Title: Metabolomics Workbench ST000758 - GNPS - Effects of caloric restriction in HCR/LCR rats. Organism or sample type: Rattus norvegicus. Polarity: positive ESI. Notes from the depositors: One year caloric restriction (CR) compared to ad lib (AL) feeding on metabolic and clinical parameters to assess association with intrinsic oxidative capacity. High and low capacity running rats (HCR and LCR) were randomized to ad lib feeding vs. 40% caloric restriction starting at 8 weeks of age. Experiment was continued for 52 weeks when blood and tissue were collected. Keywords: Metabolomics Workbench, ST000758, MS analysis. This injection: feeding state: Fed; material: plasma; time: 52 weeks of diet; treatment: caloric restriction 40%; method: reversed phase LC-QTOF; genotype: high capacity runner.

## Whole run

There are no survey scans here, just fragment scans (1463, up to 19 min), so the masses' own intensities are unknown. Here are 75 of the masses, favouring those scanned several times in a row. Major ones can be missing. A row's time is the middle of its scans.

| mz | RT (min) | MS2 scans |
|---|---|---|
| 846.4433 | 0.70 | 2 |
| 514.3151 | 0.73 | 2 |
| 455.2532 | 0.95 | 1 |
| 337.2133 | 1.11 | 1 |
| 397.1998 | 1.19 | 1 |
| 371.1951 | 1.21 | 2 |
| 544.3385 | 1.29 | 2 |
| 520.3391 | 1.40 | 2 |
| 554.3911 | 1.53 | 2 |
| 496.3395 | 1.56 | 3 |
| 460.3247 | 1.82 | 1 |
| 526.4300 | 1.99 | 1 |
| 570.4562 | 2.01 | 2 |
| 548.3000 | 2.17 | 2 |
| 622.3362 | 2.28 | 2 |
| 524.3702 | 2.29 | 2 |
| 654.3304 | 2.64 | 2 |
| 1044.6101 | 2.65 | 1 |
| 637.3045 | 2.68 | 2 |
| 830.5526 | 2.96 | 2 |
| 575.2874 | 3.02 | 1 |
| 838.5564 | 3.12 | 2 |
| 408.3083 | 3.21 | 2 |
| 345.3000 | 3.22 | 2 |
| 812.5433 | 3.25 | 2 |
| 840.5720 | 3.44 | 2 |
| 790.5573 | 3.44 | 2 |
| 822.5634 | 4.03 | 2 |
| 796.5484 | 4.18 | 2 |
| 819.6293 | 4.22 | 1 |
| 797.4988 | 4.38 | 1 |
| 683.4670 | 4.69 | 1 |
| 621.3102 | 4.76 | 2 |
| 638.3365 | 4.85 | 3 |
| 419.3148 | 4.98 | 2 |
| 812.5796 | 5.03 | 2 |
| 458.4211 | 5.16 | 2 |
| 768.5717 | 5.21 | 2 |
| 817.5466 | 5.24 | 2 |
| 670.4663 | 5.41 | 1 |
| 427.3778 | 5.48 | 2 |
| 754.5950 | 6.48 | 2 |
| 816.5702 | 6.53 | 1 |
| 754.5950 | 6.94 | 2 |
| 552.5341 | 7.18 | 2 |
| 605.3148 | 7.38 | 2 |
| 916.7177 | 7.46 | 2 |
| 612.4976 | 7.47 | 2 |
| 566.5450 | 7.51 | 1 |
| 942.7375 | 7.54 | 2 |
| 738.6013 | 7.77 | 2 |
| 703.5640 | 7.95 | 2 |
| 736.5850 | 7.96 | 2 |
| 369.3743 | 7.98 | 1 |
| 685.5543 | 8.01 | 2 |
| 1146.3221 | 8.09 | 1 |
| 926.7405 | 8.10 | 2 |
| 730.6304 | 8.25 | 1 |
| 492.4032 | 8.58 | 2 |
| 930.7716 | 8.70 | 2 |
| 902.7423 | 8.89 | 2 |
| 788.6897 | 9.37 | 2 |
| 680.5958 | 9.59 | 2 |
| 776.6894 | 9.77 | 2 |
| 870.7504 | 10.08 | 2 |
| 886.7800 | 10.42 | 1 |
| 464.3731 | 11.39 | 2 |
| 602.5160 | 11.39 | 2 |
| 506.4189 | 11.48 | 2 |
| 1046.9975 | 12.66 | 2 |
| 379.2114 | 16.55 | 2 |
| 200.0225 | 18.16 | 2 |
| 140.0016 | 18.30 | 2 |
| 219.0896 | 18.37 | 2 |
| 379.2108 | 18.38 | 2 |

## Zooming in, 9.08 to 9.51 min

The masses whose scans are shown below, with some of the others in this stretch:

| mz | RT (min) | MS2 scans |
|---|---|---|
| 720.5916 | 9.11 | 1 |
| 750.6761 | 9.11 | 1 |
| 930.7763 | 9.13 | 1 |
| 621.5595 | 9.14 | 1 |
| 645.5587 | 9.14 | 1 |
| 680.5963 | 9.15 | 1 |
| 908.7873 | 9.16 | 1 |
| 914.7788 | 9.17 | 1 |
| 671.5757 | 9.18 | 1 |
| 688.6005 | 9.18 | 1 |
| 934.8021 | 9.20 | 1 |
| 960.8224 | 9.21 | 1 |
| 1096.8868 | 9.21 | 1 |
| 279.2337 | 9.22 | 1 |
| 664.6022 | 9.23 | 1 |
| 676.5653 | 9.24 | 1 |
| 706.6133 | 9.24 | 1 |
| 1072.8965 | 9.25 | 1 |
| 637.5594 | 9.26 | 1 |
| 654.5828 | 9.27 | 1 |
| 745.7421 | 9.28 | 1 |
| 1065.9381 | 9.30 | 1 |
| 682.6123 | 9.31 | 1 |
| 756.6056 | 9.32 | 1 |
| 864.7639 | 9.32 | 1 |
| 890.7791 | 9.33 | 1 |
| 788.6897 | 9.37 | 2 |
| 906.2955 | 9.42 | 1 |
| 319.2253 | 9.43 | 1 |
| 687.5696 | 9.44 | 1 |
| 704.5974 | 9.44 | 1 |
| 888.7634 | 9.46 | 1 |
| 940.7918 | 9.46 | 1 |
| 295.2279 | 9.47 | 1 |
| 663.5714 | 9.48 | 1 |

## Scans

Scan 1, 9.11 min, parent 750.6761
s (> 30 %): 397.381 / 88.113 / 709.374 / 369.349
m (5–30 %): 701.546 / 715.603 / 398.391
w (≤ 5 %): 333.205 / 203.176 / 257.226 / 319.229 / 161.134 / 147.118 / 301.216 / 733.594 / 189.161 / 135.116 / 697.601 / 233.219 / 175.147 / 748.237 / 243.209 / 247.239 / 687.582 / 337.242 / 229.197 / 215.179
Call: Composition C50H88NO3+; not identified further. Class: Steroids and steroid derivatives.
Peak formulas, by exact mass:
- m/z 257.226 C19H29+
- m/z 319.229 C20H31O3+
- m/z 369.349 C27H45+
- m/z 397.381 C29H49+

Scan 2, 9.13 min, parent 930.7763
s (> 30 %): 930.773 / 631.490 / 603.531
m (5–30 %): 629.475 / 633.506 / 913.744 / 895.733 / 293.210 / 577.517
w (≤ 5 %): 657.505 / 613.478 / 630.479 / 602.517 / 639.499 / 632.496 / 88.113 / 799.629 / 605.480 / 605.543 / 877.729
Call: Ion formula probably C57H104NO8+.
Peak formulas, by exact mass:
- m/z 293.210 C18H29O3+
- m/z 577.517 C37H69O4+
- m/z 603.531 C39H71O4+
- m/z 629.475 C39H65O6+
- m/z 631.490 C39H67O6+
- m/z 633.506 C39H69O6+
- m/z 657.505 C41H69O6+
- m/z 895.733 C57H99O7+ loss of H2O + NH3
- m/z 913.744 C57H101O8+ loss of NH3
- m/z 930.773 precursor

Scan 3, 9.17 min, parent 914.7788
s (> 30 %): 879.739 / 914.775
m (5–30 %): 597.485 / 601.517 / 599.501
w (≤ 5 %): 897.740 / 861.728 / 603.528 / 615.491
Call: C57H104NO7+; most likely C57H100O7 as [M+NH4]+. No structure assigned. Class: Glycerolipids.
Peak formulas, by exact mass:
- m/z 597.485 C39H65O4+
- m/z 599.501 C39H67O4+
- m/z 601.517 C39H69O4+
- m/z 879.739 C57H99O6+ loss of H2O + NH3
- m/z 914.775 precursor

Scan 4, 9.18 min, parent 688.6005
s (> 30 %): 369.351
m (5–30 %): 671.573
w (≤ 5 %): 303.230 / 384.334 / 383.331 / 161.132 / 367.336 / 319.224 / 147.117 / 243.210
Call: Fragments are those of a cholesteryl ester. Mass fits CE 20:5, C47H74O2, as [M+NH4]+.
Peak formulas, by exact mass:
- m/z 303.230 C20H31O2+
- m/z 369.351 C27H45+
- m/z 671.573 C47H75O2+ loss of NH3

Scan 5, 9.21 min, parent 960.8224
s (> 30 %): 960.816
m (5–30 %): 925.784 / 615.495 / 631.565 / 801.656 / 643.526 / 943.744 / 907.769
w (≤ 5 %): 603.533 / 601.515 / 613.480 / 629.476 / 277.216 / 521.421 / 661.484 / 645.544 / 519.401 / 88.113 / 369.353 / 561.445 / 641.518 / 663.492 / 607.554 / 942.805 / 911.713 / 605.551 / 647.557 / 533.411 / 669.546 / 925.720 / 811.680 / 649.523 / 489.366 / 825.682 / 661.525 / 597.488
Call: Precursor loses H2O + NH3 to 925.784. By mass alone: 88.113 C5H14N+. No confident formula. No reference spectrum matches.

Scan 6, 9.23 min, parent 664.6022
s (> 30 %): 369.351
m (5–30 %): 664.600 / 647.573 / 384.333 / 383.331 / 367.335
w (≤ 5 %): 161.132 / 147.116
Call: CE 18:3, C45H74O2, [M+NH4]+; cholesteryl ester by its class-specific fragments.
Peak formulas, by exact mass:
- m/z 367.335 C27H43+
- m/z 369.351 C27H45+
- m/z 383.331 C27H43O+
- m/z 647.573 C45H75O2+ loss of NH3
- m/z 664.600 precursor

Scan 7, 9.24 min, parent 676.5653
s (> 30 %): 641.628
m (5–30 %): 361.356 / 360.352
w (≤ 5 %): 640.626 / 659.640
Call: Composition C43H75NNaO3+; not identified further. Another ion of the same compound would help confirm this. Some main peaks are unassigned, so the spectrum may be mixed.

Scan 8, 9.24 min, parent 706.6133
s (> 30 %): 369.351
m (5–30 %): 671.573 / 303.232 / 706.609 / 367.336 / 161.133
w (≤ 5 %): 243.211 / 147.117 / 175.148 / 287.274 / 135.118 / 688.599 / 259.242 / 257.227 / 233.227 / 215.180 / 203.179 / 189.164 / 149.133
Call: Lipid CE 20:4;O (C47H76O3, [M+NH4]+); chains and positions are not fixed.
Peak formulas, by exact mass:
- m/z 147.117 C11H15+
- m/z 161.133 C12H17+
- m/z 243.211 C18H27+
- m/z 303.232 C20H31O2+
- m/z 367.336 C27H43+
- m/z 369.351 C27H45+
- m/z 671.573 C47H75O2+ loss of H2O + NH3
- m/z 706.609 precursor

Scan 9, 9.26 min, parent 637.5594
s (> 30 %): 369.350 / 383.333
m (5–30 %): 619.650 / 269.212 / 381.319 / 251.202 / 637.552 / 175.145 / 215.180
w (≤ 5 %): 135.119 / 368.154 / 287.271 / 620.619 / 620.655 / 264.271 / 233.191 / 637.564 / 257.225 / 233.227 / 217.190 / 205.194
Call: Ion formula probably C43H73O3+. Another ion of the same compound would help confirm this.
Peak formulas, by exact mass:
- m/z 215.180 C16H23+
- m/z 251.202 C16H27O2+
- m/z 269.212 C16H29O3+
- m/z 369.350 C27H45+
- m/z 381.319 C27H41O+
- m/z 383.333 C27H43O+
- m/z 637.552 precursor

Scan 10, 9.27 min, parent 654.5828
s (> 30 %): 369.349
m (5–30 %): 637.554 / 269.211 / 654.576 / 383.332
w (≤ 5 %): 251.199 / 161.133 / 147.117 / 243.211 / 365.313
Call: C43H76NO3+; most likely C43H72O3 as [M+NH4]+. No structure assigned. Class: Steroids and steroid derivatives.
Peak formulas, by exact mass:
- m/z 269.211 C16H29O3+
- m/z 369.349 C27H45+
- m/z 383.332 C27H43O+
- m/z 637.554 C43H73O3+ loss of NH3
- m/z 654.576 precursor

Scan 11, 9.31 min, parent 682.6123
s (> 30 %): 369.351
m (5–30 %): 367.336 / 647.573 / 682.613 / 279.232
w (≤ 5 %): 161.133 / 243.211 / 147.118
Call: Lipid CE 18:2;O (C45H76O3, [M+NH4]+); chains and positions are not fixed.
Peak formulas, by exact mass:
- m/z 279.232 C18H31O2+
- m/z 367.336 C27H43+
- m/z 369.351 C27H45+
- m/z 647.573 C45H75O2+ loss of H2O + NH3
- m/z 682.613 precursor

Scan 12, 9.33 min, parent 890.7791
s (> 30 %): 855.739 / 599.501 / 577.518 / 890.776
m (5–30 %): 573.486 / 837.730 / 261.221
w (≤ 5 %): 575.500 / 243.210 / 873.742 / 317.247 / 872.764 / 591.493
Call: C55H104NO7+; most likely C55H100O7 as [M+NH4]+. No structure assigned. Class: Glycerolipids.
Peak formulas, by exact mass:
- m/z 261.221 C18H29O+
- m/z 573.486 C37H65O4+
- m/z 577.518 C37H69O4+
- m/z 837.730 C55H97O5+ loss of 2 H2O + NH3
- m/z 855.739 C55H99O6+ loss of H2O + NH3
- m/z 890.776 precursor

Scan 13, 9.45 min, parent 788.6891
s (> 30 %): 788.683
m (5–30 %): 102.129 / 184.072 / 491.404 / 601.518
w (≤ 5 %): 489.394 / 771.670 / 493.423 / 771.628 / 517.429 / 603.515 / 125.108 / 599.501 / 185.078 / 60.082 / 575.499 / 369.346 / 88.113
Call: Precursor loses NH3 to 771.670. By mass alone: 125.108 C7H13N2+, 102.129 C6H16N+. No confident formula. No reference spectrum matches.

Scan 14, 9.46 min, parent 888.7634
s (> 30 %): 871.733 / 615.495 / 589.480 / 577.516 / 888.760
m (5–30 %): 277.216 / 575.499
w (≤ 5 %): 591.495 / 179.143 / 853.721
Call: C55H102NO7+; most likely C55H98O7 as [M+NH4]+. No structure assigned. Class: Glycerolipids.
Peak formulas, by exact mass:
- m/z 277.216 C18H29O2+
- m/z 575.499 C37H67O4+
- m/z 577.516 C37H69O4+
- m/z 589.480 C37H65O5+
- m/z 591.495 C37H67O5+
- m/z 615.495 C39H67O5+
- m/z 871.733 C55H99O7+ loss of NH3
- m/z 888.760 precursor

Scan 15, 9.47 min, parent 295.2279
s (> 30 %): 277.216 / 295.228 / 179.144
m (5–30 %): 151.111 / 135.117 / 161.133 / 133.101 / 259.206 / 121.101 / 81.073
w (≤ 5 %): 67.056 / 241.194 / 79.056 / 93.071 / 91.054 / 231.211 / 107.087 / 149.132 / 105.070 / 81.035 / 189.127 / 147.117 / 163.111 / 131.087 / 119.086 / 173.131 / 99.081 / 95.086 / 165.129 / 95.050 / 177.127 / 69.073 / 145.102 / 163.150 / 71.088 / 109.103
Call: Composition C18H31O3+; not identified further.
Peak formulas, by exact mass:
- m/z 79.056 C6H7+
- m/z 93.071 C7H9+
- m/z 121.101 C9H13+
- m/z 133.101 C10H13+
- m/z 135.117 C10H15+
- m/z 151.111 C10H15O+
- m/z 161.133 C12H17+
- m/z 179.144 C12H19O+
- m/z 241.194 C18H25+ loss of 3 H2O
- m/z 259.206 C18H27O+ loss of 2 H2O
- m/z 277.216 C18H29O2+ loss of H2O
- m/z 295.228 precursor

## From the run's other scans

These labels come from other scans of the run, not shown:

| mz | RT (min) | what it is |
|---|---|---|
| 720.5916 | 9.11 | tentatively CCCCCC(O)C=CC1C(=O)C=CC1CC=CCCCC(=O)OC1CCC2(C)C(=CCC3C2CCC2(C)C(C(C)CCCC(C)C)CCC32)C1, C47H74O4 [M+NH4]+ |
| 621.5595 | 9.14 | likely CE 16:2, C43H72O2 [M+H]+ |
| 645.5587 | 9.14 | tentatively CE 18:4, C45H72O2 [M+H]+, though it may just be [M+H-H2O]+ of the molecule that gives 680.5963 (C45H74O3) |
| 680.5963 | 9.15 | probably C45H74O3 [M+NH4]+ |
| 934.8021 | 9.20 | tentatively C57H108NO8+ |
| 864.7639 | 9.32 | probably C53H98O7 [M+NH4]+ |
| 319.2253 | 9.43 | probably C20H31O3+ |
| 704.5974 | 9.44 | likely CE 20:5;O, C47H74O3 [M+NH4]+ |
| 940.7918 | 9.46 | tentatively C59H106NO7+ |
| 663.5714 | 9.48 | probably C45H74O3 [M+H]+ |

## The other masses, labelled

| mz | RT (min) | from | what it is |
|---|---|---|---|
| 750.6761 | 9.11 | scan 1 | C50H88NO3+ |
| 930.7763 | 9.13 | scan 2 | tentatively C57H104NO8+ |
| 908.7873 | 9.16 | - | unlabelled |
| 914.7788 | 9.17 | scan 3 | probably C57H100O7 [M+NH4]+ |
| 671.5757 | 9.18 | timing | probably [M+H]+ of the molecule that gives 688.6005 (CE 20:5) |
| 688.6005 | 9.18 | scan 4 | CE 20:5, C47H74O2 [M+NH4]+ |
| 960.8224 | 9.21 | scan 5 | unlabelled |
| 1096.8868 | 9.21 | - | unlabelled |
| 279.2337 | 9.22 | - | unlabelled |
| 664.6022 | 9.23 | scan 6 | CE 18:3, C45H74O2 [M+NH4]+ |
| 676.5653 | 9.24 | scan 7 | probably C43H75NNaO3+ (the spectrum may be mixed) |
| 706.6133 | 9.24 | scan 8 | CE 20:4;O, C47H76O3 [M+NH4]+ |
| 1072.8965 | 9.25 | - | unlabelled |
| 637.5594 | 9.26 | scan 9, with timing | probably [M+H]+ of the molecule that gives 654.5828 (C43H72O3) |
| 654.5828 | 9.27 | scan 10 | probably C43H72O3 [M+NH4]+ |
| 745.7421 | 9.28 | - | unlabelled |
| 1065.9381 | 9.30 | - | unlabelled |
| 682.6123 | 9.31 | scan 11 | CE 18:2;O, C45H76O3 [M+NH4]+ |
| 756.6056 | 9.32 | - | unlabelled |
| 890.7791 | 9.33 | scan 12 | probably C55H100O7 [M+NH4]+ |
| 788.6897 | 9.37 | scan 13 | unlabelled |
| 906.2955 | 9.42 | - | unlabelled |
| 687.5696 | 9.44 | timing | probably [M+H]+ of the molecule that gives 704.5974 (likely CE 20:5;O) |
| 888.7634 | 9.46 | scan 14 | probably C55H98O7 [M+NH4]+ |
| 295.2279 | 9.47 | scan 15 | C18H31O3+ |

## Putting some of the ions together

- At 9.18 min, 2 masses probably come from one molecule, CE 20:5 (C47H74O2): 688.6005 [M+NH4]+ and 671.5757 [M+H]+.
- At 9.27 min, 2 masses probably come from one molecule, C43H72O3: 654.5828 [M+NH4]+ and 637.5594 [M+H]+.
- At 9.44 min, 2 masses probably come from one molecule, likely CE 20:5;O (C47H74O3): 704.5974 [M+NH4]+ and 687.5696 [M+H]+.